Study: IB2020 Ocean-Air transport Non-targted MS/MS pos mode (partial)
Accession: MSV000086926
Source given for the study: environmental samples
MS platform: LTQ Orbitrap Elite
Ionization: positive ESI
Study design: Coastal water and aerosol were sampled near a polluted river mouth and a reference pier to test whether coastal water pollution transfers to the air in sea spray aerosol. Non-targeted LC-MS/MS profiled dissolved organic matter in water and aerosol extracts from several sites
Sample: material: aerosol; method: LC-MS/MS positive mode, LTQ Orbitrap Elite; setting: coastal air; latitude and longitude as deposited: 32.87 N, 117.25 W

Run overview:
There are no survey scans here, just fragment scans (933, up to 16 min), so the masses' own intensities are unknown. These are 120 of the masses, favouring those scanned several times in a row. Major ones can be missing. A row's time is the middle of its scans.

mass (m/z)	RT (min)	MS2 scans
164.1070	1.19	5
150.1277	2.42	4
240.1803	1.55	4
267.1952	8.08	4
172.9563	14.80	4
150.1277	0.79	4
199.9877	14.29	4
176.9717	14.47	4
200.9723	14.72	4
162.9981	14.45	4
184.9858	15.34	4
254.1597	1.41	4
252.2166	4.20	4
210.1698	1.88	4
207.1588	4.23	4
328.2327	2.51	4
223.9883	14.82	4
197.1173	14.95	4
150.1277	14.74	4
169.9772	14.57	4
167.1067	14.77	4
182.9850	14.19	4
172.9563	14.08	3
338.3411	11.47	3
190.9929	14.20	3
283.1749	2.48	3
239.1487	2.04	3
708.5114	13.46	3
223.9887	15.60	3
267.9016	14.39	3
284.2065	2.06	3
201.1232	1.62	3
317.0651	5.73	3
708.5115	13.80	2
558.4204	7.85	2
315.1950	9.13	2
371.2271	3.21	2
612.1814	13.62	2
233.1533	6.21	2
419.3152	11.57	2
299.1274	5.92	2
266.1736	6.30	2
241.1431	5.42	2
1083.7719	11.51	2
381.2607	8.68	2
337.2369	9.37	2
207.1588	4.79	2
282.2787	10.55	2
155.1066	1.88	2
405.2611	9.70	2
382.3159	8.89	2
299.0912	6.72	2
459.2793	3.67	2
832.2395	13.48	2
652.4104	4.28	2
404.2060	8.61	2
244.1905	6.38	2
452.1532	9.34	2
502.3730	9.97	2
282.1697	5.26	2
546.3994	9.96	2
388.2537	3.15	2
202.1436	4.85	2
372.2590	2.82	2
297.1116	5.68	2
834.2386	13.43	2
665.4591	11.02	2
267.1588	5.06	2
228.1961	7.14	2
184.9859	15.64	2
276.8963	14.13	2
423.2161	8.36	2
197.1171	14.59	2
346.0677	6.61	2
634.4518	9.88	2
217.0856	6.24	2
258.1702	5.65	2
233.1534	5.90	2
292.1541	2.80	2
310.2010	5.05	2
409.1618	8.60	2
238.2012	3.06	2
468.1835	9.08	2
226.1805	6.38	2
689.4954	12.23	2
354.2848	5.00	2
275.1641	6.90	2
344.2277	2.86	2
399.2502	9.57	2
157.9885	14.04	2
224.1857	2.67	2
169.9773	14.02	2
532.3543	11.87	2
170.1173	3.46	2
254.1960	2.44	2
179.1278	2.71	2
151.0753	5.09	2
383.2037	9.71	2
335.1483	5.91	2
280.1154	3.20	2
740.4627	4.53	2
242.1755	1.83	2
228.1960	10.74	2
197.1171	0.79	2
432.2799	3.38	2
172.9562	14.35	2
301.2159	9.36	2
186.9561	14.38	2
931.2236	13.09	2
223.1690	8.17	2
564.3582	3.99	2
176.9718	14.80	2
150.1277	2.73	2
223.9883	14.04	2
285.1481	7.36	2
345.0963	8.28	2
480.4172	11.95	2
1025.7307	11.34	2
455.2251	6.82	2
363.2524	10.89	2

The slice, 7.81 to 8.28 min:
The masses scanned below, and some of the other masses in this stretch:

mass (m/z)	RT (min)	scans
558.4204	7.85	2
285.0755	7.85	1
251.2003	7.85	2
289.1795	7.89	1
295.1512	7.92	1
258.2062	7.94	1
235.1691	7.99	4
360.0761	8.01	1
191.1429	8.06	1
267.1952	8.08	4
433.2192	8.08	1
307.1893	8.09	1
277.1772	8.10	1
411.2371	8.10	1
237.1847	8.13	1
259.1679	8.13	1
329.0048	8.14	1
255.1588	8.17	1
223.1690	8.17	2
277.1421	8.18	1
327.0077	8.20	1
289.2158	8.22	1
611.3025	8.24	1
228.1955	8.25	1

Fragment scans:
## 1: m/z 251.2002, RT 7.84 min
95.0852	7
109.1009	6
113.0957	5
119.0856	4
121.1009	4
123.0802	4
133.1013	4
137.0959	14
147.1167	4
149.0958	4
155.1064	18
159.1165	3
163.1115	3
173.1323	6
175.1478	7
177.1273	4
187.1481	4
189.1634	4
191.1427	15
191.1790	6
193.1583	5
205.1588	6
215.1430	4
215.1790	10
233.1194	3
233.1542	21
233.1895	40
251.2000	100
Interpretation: Likely formula C16H26O2 ([M+H]+, ion C16H27O2+). (p = 0.76).
Peak assignments: 95.0852: C7H11+ (C9H16O2 lost) | 109.1009: C8H13+ (C8H14O2 lost) | 113.0957: C7H13O+ (C9H14O lost) | 119.0856: C9H11+ (C7H16O2 lost) | 121.1009: C9H13+ (C7H14O2 lost) | 123.0802: C8H11O+ (C8H16O lost) | 133.1013: C10H13+ (C6H14O2 lost) | 137.0959: C9H13O+ (C7H14O lost) | 147.1167: C11H15+ (C5H12O2 lost) | 149.0958: C10H13O+ (C6H14O lost) | 155.1064: C9H15O2+ (C7H12 lost) | 163.1115: C11H15O+ (C5H12O lost) | 173.1323: C13H17+ | 175.1478: C13H19+ (C3H8O2 lost) | 177.1273: C12H17O+ (C4H10O lost) | 187.1481: C14H19+ | 189.1634: C14H21+ (C2H6O2 lost) | 191.1427: C13H19O+ (C3H8O lost) | 191.1790: C14H23+ (C2H4O2 lost) | 193.1583: C13H21O+ (C3H6O lost) | 205.1588: C14H21O+ (C2H6O lost) | 215.1790: C16H23+ (2 H2O lost) | 233.1895: C16H25O+ (H2O lost) | 251.2000: C16H27O2+ (precursor)

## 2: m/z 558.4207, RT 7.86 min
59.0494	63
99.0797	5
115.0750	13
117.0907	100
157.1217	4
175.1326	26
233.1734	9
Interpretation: C27H56O10, seen as [M+NH4]+; assigned to PPG (9), CC(O)COC(C)COC(C)COC(C)COC(C)COC(C)COC(C)COC(C)COC(C)CO. (p = 0.95). Likely class: Organooxygen compounds.
Possible structures for C27H56O10 [M+NH4]+ (probability): PPG (9), CC(O)COC(C)COC(C)COC(C)COC(C)COC(C)COC(C)COC(C)COC(C)CO (95%) | something else (5%)
Peak assignments: 59.0494: C3H7O+ | 99.0797: C6H11O+ | 115.0750: C6H11O2+ | 117.0907: C6H13O2+ | 157.1217: C9H17O2+ | 175.1326: C9H19O3+

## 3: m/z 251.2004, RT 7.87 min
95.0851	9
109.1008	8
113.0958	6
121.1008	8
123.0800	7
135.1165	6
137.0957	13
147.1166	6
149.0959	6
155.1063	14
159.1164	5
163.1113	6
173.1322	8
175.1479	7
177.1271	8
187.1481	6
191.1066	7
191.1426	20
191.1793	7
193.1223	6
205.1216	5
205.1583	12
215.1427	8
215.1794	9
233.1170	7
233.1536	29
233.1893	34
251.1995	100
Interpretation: Likely formula C16H26O2 ([M+H]+, ion C16H27O2+). (p = 0.81).
Peak assignments: 95.0851: C7H11+ (C9H16O2 lost) | 109.1008: C8H13+ (C8H14O2 lost) | 113.0958: C7H13O+ (C9H14O lost) | 121.1008: C9H13+ (C7H14O2 lost) | 123.0800: C8H11O+ (C8H16O lost) | 135.1165: C10H15+ (C6H12O2 lost) | 137.0957: C9H13O+ (C7H14O lost) | 147.1166: C11H15+ (C5H12O2 lost) | 149.0959: C10H13O+ (C6H14O lost) | 155.1063: C9H15O2+ (C7H12 lost) | 163.1113: C11H15O+ (C5H12O lost) | 173.1322: C13H17+ | 175.1479: C13H19+ (C3H8O2 lost) | 177.1271: C12H17O+ (C4H10O lost) | 187.1481: C14H19+ | 191.1426: C13H19O+ (C3H8O lost) | 191.1793: C14H23+ (C2H4O2 lost) | 193.1223: C12H17O2+ (C4H10 lost) | 205.1583: C14H21O+ (C2H6O lost) | 215.1794: C16H23+ (2 H2O lost) | 233.1893: C16H25O+ (H2O lost) | 251.1995: C16H27O2+ (precursor)

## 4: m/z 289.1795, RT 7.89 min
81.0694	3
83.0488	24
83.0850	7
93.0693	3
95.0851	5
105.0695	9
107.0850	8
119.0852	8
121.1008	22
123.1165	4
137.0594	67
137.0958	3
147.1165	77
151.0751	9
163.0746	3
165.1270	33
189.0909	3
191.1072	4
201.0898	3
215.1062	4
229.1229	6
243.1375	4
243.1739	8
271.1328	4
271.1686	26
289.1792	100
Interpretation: Composition C18H25O3+; not identified further. (p = 0.99).
Peak assignments: 81.0694: C6H9+ | 83.0488: C5H7O+ | 83.0850: C6H11+ | 93.0693: C7H9+ (C11H16O3 lost) | 95.0851: C7H11+ (C11H14O3 lost) | 105.0695: C8H9+ (C10H16O3 lost) | 107.0850: C8H11+ (C10H14O3 lost) | 119.0852: C9H11+ (C9H14O3 lost) | 121.1008: C9H13+ (C9H12O3 lost) | 123.1165: C9H15+ (C9H10O3 lost) | 137.0594: C8H9O2+ (C10H16O lost) | 137.0958: C9H13O+ (C9H12O2 lost) | 147.1165: C11H15+ (C7H10O3 lost) | 151.0751: C9H11O2+ (C9H14O lost) | 163.0746: C10H11O2+ (C8H14O lost) | 165.1270: C11H17O+ (C7H8O2 lost) | 189.0909: C12H13O2+ (C6H12O lost) | 191.1072: C12H15O2+ (C6H10O lost) | 201.0898: C13H13O2+ (C5H12O lost) | 215.1062: C14H15O2+ (C4H10O lost) | 229.1229: C15H17O2+ (C3H8O lost) | 243.1375: C16H19O2+ (C2H6O lost) | 243.1739: C17H23O+ (CH2O2 lost) | 271.1686: C18H23O2+ (H2O lost) | 289.1792: C18H25O3+ (precursor)

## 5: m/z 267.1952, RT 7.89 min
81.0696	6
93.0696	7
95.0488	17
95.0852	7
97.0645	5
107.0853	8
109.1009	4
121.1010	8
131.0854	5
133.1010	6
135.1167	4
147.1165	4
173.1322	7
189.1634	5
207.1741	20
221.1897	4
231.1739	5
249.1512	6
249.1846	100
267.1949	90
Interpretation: Composition C16H27O3+; not identified further. (p = 1.00).
Peak assignments: 81.0696: C6H9+ (C10H18O3 lost) | 93.0696: C7H9+ (C9H18O3 lost) | 95.0488: C6H7O+ (C10H20O2 lost) | 95.0852: C7H11+ (C9H16O3 lost) | 97.0645: C6H9O+ (C10H18O2 lost) | 107.0853: C8H11+ (C8H16O3 lost) | 109.1009: C8H13+ (C8H14O3 lost) | 121.1010: C9H13+ (C7H14O3 lost) | 131.0854: C10H11+ | 133.1010: C10H13+ (C6H14O3 lost) | 135.1167: C10H15+ (C6H12O3 lost) | 147.1165: C11H15+ (C5H12O3 lost) | 173.1322: C13H17+ | 189.1634: C14H21+ (C2H6O3 lost) | 207.1741: C14H23O+ (C2H4O2 lost) | 221.1897: C15H25O+ (CH2O2 lost) | 231.1739: C16H23O+ (2 H2O lost) | 249.1846: C16H25O2+ (H2O lost) | 267.1949: C16H27O3+ (precursor)

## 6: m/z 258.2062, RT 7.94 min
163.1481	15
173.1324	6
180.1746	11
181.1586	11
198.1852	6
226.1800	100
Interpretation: Likely formula C14H27NO3 ([M+H]+, ion C14H28NO3+). (p = 0.97). Likely class: Fatty Acyls.
Possible structures for C14H27NO3 [M+H]+ (probability): COC(=O)CCCCCCCCCCCC(N)=O (in silico) (9%) | 14-amino-14-oxotetradecanoic acid, NC(=O)CCCCCCCCCCCCC(=O)O (in silico) (3%) | something else (88%)
Peak assignments: 163.1481: C12H19+ | 173.1324: C13H17+ | 180.1746: C12H22N+ (C2H6O3 lost) | 181.1586: C12H21O+ (C2H7NO2 lost) | 198.1852: C12H24NO+ (C2H4O2 lost) | 226.1800: C13H24NO2+ (CH4O lost)

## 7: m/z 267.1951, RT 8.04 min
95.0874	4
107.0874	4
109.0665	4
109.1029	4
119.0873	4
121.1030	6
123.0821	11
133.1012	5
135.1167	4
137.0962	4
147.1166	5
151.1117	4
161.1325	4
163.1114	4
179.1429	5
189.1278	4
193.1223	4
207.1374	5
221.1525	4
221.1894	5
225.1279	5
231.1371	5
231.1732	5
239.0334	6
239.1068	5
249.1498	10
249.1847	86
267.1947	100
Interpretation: Likely formula C16H26O3 ([M+H]+, ion C16H27O3+). (p = 0.93).
Possible structures for C16H26O3 [M+H]+ (probability): 9-(5-propylfuran-2-yl)nonanoic acid, CCCc1ccc(CCCCCCCCC(=O)O)o1 (8%) | 3,4-Dimethyl-5-propyl-2-furanheptanoic acid, CCCc1oc(CCCCCCC(=O)O)c(C)c1C (5%) | something else (87%)
Peak assignments: 133.1012: C10H13+ (C6H14O3 lost) | 135.1167: C10H15+ (C6H12O3 lost) | 137.0962: C9H13O+ (C7H14O2 lost) | 147.1166: C11H15+ (C5H12O3 lost) | 151.1117: C10H15O+ (C6H12O2 lost) | 161.1325: C12H17+ (C4H10O3 lost) | 163.1114: C11H15O+ (C5H12O2 lost) | 179.1429: C12H19O+ (C4H8O2 lost) | 189.1278: C13H17O+ | 193.1223: C12H17O2+ (C4H10O lost) | 207.1374: C13H19O2+ (C3H8O lost) | 221.1525: C14H21O2+ (C2H6O lost) | 221.1894: C15H25O+ (CH2O2 lost) | 231.1732: C16H23O+ (2 H2O lost) | 249.1847: C16H25O2+ (H2O lost) | 267.1947: C16H27O3+ (precursor)

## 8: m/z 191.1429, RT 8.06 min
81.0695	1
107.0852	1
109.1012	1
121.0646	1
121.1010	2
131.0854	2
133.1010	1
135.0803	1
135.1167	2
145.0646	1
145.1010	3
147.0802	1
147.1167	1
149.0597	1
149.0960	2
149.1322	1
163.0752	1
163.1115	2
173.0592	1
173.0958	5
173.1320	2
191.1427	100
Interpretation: Composition C13H19O+; not identified further. (p = 0.99).
Peak assignments: 81.0695: C6H9+ (C7H10O lost) | 107.0852: C8H11+ (C5H8O lost) | 109.1012: C8H13+ (C5H6O lost) | 121.0646: C8H9O+ (C5H10 lost) | 121.1010: C9H13+ (C4H6O lost) | 131.0854: C10H11+ (C3H8O lost) | 133.1010: C10H13+ (C3H6O lost) | 135.0803: C9H11O+ (C4H8 lost) | 135.1167: C10H15+ (C3H4O lost) | 145.1010: C11H13+ (C2H6O lost) | 147.0802: C10H11O+ (C3H8 lost) | 147.1167: C11H15+ (C2H4O lost) | 149.0960: C10H13O+ (C3H6 lost) | 149.1322: C11H17+ (C2H2O lost) | 163.1115: C11H15O+ (C2H4 lost) | 173.1320: C13H17+ (H2O lost) | 191.1427: C13H19O+ (precursor)

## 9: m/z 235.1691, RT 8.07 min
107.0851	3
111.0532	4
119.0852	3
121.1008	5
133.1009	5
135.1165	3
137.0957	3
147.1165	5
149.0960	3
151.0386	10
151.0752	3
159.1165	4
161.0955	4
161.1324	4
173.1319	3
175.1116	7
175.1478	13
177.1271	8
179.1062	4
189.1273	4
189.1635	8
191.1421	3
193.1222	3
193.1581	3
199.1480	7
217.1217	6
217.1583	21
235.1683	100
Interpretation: Likely formula C15H22O2 ([M+H]+, ion C15H23O2+). (p = 0.70).
Peak assignments: 107.0851: C8H11+ (C7H12O2 lost) | 119.0852: C9H11+ (C6H12O2 lost) | 121.1008: C9H13+ (C6H10O2 lost) | 133.1009: C10H13+ (C5H10O2 lost) | 135.1165: C10H15+ (C5H8O2 lost) | 137.0957: C9H13O+ (C6H10O lost) | 147.1165: C11H15+ (C4H8O2 lost) | 149.0960: C10H13O+ (C5H10O lost) | 151.0752: C9H11O2+ (C6H12 lost) | 159.1165: C12H15+ (C3H8O2 lost) | 161.0955: C11H13O+ (C4H10O lost) | 161.1324: C12H17+ (C3H6O2 lost) | 173.1319: C13H17+ (C2H6O2 lost) | 175.1116: C12H15O+ (C3H8O lost) | 175.1478: C13H19+ (C2H4O2 lost) | 177.1271: C12H17O+ (C3H6O lost) | 179.1062: C11H15O2+ (C4H8 lost) | 189.1273: C13H17O+ (C2H6O lost) | 189.1635: C14H21+ (CH2O2 lost) | 191.1421: C13H19O+ (C2H4O lost) | 193.1222: C12H17O2+ (C3H6 lost) | 193.1581: C13H21O+ (C2H2O lost) | 199.1480: C15H19+ (2 H2O lost) | 217.1583: C15H21O+ (H2O lost) | 235.1683: C15H23O2+ (precursor)

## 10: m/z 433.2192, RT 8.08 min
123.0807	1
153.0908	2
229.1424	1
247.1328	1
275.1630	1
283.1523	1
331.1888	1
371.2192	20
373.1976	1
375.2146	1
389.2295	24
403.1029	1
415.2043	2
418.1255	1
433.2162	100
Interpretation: Losses from the precursor: CO2 to 389.2295. Low-mass fragments fit 153.0908 C9H13O2+. Formula: undetermined. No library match.

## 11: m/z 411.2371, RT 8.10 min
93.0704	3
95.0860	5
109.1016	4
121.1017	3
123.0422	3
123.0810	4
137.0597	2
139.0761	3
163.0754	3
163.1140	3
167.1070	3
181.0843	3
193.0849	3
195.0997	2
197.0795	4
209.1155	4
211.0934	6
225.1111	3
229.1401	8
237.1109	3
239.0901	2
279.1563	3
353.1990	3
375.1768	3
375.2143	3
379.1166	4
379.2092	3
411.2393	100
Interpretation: Composition C22H35O7+; not identified further. Another ion of the same compound would help confirm this.

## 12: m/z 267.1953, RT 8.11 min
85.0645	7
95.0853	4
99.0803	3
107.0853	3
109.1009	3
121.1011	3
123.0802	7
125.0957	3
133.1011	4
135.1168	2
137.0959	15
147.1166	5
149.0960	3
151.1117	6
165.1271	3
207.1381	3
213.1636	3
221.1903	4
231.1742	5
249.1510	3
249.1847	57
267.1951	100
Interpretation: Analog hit: FA 18:2;O | [M+H]+ | delta -30.0470 | -C2H6. Formula C16H26O3, [M+H]+. The formula is firmer than the structure.
Peak assignments: 95.0853: C7H11+ (C9H16O3 lost) | 99.0803: C6H11O+ (C10H16O2 lost) | 107.0853: C8H11+ (C8H16O3 lost) | 109.1009: C8H13+ (C8H14O3 lost) | 121.1011: C9H13+ (C7H14O3 lost) | 123.0802: C8H11O+ (C8H16O2 lost) | 133.1011: C10H13+ (C6H14O3 lost) | 135.1168: C10H15+ (C6H12O3 lost) | 137.0959: C9H13O+ (C7H14O2 lost) | 147.1166: C11H15+ (C5H12O3 lost) | 149.0960: C10H13O+ (C6H14O2 lost) | 151.1117: C10H15O+ (C6H12O2 lost) | 165.1271: C11H17O+ (C5H10O2 lost) | 213.1636: C16H21+ (3 H2O lost) | 221.1903: C15H25O+ (CH2O2 lost) | 231.1742: C16H23O+ (2 H2O lost) | 249.1847: C16H25O2+ (H2O lost) | 267.1951: C16H27O3+ (precursor)

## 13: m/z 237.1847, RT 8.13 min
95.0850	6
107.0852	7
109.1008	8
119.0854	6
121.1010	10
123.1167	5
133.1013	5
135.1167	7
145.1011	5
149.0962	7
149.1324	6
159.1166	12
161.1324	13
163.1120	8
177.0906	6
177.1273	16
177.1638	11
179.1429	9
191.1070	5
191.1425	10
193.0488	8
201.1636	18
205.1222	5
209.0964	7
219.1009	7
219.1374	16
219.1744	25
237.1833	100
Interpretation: Likely formula C15H24O2 ([M+H]+, ion C15H25O2+). (p = 0.91).
Peak assignments: 95.0850: C7H11+ (C8H14O2 lost) | 107.0852: C8H11+ (C7H14O2 lost) | 109.1008: C8H13+ (C7H12O2 lost) | 119.0854: C9H11+ (C6H14O2 lost) | 121.1010: C9H13+ (C6H12O2 lost) | 123.1167: C9H15+ (C6H10O2 lost) | 133.1013: C10H13+ (C5H12O2 lost) | 135.1167: C10H15+ (C5H10O2 lost) | 149.0962: C10H13O+ (C5H12O lost) | 149.1324: C11H17+ (C4H8O2 lost) | 159.1166: C12H15+ | 161.1324: C12H17+ (C3H8O2 lost) | 163.1120: C11H15O+ (C4H10O lost) | 177.1273: C12H17O+ (C3H8O lost) | 177.1638: C13H21+ (C2H4O2 lost) | 179.1429: C12H19O+ (C3H6O lost) | 191.1425: C13H19O+ (C2H6O lost) | 201.1636: C15H21+ (2 H2O lost) | 219.1744: C15H23O+ (H2O lost) | 237.1833: C15H25O2+ (precursor)

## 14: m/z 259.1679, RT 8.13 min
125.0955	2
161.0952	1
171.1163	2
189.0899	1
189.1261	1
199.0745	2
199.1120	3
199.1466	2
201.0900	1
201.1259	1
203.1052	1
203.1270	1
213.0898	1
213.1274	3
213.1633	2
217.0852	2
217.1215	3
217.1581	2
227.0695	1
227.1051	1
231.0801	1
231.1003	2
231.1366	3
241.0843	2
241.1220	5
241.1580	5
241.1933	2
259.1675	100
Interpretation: Losses from the precursor: H2O to 241.1580, C2H4 to 231.1366, C3H6 to 217.1215, CH2O2 to 213.1633. Low-mass fragments fit 171.1163 C13H15+, 125.0955 C8H13O+. Formula: undetermined. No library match.

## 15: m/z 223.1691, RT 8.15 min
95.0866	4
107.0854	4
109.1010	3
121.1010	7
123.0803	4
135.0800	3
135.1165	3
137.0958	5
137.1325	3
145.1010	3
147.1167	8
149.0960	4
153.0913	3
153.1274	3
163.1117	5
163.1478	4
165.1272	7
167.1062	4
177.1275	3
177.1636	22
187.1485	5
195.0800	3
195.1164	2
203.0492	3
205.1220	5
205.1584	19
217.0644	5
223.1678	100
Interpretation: Likely formula C14H22O2 ([M+H]+, ion C14H23O2+). (p = 0.87).
Possible structures for C14H22O2 [M+H]+ (probability): Kobusone, CC1(C)CC2C(=O)CCC3OC3(C)CCC21 (11%) | something else (89%)
Peak assignments: 107.0854: C8H11+ (C6H12O2 lost) | 109.1010: C8H13+ (C6H10O2 lost) | 121.1010: C9H13+ (C5H10O2 lost) | 123.0803: C8H11O+ (C6H12O lost) | 135.0800: C9H11O+ (C5H12O lost) | 135.1165: C10H15+ (C4H8O2 lost) | 137.0958: C9H13O+ (C5H10O lost) | 137.1325: C10H17+ (C4H6O2 lost) | 145.1010: C11H13+ | 147.1167: C11H15+ (C3H8O2 lost) | 149.0960: C10H13O+ (C4H10O lost) | 153.0913: C9H13O2+ (C5H10 lost) | 153.1274: C10H17O+ (C4H6O lost) | 163.1117: C11H15O+ (C3H8O lost) | 163.1478: C12H19+ (C2H4O2 lost) | 165.1272: C11H17O+ (C3H6O lost) | 167.1062: C10H15O2+ (C4H8 lost) | 177.1275: C12H17O+ (C2H6O lost) | 177.1636: C13H21+ (CH2O2 lost) | 187.1485: C14H19+ (2 H2O lost) | 205.1584: C14H21O+ (H2O lost) | 223.1678: C14H23O2+ (precursor)

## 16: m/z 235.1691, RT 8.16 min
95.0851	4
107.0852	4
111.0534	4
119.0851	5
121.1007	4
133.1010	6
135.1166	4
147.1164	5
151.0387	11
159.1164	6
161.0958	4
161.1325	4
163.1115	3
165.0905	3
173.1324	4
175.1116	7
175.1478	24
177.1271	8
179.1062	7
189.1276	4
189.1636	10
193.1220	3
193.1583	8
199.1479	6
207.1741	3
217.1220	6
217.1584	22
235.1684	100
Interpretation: Composition C15H23O2+; not identified further. (p = 1.00).
Peak assignments: 95.0851: C7H11+ (C8H12O2 lost) | 107.0852: C8H11+ (C7H12O2 lost) | 119.0851: C9H11+ (C6H12O2 lost) | 121.1007: C9H13+ (C6H10O2 lost) | 133.1010: C10H13+ (C5H10O2 lost) | 135.1166: C10H15+ (C5H8O2 lost) | 147.1164: C11H15+ (C4H8O2 lost) | 159.1164: C12H15+ (C3H8O2 lost) | 161.0958: C11H13O+ (C4H10O lost) | 161.1325: C12H17+ (C3H6O2 lost) | 163.1115: C11H15O+ (C4H8O lost) | 165.0905: C10H13O2+ (C5H10 lost) | 173.1324: C13H17+ (C2H6O2 lost) | 175.1116: C12H15O+ (C3H8O lost) | 175.1478: C13H19+ (C2H4O2 lost) | 177.1271: C12H17O+ (C3H6O lost) | 179.1062: C11H15O2+ (C4H8 lost) | 189.1276: C13H17O+ (C2H6O lost) | 189.1636: C14H21+ (CH2O2 lost) | 193.1220: C12H17O2+ (C3H6 lost) | 193.1583: C13H21O+ (C2H2O lost) | 199.1479: C15H19+ (2 H2O lost) | 207.1741: C14H23O+ (CO lost) | 217.1584: C15H21O+ (H2O lost) | 235.1684: C15H23O2+ (precursor)

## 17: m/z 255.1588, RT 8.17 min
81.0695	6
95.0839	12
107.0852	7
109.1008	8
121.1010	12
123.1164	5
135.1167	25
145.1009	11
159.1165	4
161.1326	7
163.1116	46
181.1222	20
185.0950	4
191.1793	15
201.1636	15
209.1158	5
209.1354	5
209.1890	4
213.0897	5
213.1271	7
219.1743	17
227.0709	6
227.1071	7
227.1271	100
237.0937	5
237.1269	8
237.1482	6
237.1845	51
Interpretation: Likely formula C14H22O4 ([M+H]+, ion C14H23O4+). (p = 0.91).
Peak assignments: 81.0695: C6H9+ (C8H14O4 lost) | 107.0852: C8H11+ (C6H12O4 lost) | 109.1008: C8H13+ (C6H10O4 lost) | 121.1010: C9H13+ (C5H10O4 lost) | 123.1164: C9H15+ (C5H8O4 lost) | 135.1167: C10H15+ (C4H8O4 lost) | 145.1009: C11H13+ | 159.1165: C12H15+ | 161.1326: C12H17+ (C2H6O4 lost) | 163.1116: C11H15O+ (C3H8O3 lost) | 181.1222: C11H17O2+ (C3H6O2 lost) | 185.0950: C13H13O+ | 227.1271: C12H19O4+ (C2H4 lost) | 237.1482: C14H21O3+ (H2O lost)

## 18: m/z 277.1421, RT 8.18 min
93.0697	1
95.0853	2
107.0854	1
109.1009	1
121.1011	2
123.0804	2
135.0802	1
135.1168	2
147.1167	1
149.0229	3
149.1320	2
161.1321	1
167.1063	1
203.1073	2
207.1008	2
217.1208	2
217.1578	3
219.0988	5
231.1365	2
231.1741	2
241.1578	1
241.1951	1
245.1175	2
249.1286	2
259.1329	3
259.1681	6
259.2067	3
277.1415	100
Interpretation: Ion formula probably C16H21O4+. A better scan would help confirm this. (p = 0.90).
Peak assignments: 93.0697: C7H9+ (C9H12O4 lost) | 95.0853: C7H11+ (C9H10O4 lost) | 107.0854: C8H11+ (C8H10O4 lost) | 109.1009: C8H13+ (C8H8O4 lost) | 121.1011: C9H13+ (C7H8O4 lost) | 123.0804: C8H11O+ (C8H10O3 lost) | 135.0802: C9H11O+ (C7H10O3 lost) | 135.1168: C10H15+ (C6H6O4 lost) | 147.1167: C11H15+ (C5H6O4 lost) | 149.0229: C8H5O3+ (C8H16O lost) | 149.1320: C11H17+ (C5H4O4 lost) | 161.1321: C12H17+ (C4H4O4 lost) | 167.1063: C10H15O2+ (C6H6O2 lost) | 203.1073: C13H15O2+ (C3H6O2 lost) | 207.1008: C12H15O3+ (C4H6O lost) | 245.1175: C15H17O3+ (CH4O lost) | 259.1329: C16H19O3+ (H2O lost) | 277.1415: C16H21O4+ (precursor)

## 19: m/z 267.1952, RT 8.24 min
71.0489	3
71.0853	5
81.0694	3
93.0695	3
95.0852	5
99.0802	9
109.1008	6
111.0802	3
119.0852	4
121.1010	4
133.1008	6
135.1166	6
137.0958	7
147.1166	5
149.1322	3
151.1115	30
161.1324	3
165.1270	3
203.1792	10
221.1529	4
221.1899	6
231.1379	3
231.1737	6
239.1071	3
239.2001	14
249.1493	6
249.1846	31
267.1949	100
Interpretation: Composition C16H27O3+; not identified further. (p = 1.00).
Possible structures for C16H26O3 [M+H]+ (probability): 5-Pentyl-2-furanheptanoic acid, CCCCCc1ccc(CCCCCCC(=O)O)o1 (10%) | 3,4-Dimethyl-5-propyl-2-furanheptanoic acid, CCCc1oc(CCCCCCC(=O)O)c(C)c1C (3%) | something else (87%)
Peak assignments: 71.0489: C4H7O+ (C12H20O2 lost) | 71.0853: C5H11+ (C11H16O3 lost) | 81.0694: C6H9+ (C10H18O3 lost) | 93.0695: C7H9+ (C9H18O3 lost) | 95.0852: C7H11+ (C9H16O3 lost) | 99.0802: C6H11O+ (C10H16O2 lost) | 109.1008: C8H13+ (C8H14O3 lost) | 111.0802: C7H11O+ (C9H16O2 lost) | 119.0852: C9H11+ (C7H16O3 lost) | 121.1010: C9H13+ (C7H14O3 lost) | 133.1008: C10H13+ (C6H14O3 lost) | 135.1166: C10H15+ (C6H12O3 lost) | 137.0958: C9H13O+ (C7H14O2 lost) | 147.1166: C11H15+ (C5H12O3 lost) | 149.1322: C11H17+ (C5H10O3 lost) | 151.1115: C10H15O+ (C6H12O2 lost) | 161.1324: C12H17+ (C4H10O3 lost) | 165.1270: C11H17O+ (C5H10O2 lost) | 203.1792: C15H23+ (CH2O2 + H2O lost) | 221.1529: C14H21O2+ (C2H6O lost) | 221.1899: C15H25O+ (CH2O2 lost) | 231.1737: C16H23O+ (2 H2O lost) | 239.2001: C15H27O2+ (CO lost) | 249.1846: C16H25O2+ (H2O lost) | 267.1949: C16H27O3+ (precursor)

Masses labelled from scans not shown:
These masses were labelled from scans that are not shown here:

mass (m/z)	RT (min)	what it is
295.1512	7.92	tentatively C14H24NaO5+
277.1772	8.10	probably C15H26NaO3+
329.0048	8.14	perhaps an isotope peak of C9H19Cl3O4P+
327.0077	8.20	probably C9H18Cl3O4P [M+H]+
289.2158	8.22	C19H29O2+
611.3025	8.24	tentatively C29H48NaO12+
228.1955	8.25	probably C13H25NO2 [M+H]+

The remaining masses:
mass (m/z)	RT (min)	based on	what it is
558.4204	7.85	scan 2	PPG (9), C27H56O10 [M+NH4]+, usually a lab contaminant
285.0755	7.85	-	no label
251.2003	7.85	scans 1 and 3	probably C16H26O2 [M+H]+
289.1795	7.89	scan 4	C18H25O3+
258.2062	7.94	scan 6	probably C14H27NO3 [M+H]+
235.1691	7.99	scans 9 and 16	probably C15H22O2 [M+H]+
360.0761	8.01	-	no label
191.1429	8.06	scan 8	C13H19O+
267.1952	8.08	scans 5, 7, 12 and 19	probably C16H26O3 [M+H]+
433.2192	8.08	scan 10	no label
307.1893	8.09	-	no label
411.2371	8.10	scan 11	probably C22H35O7+
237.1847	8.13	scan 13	probably C15H24O2 [M+H]+
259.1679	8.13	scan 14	no label
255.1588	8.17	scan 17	probably C14H22O4 [M+H]+
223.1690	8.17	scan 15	probably C14H22O2 [M+H]+
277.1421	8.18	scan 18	tentatively C16H21O4+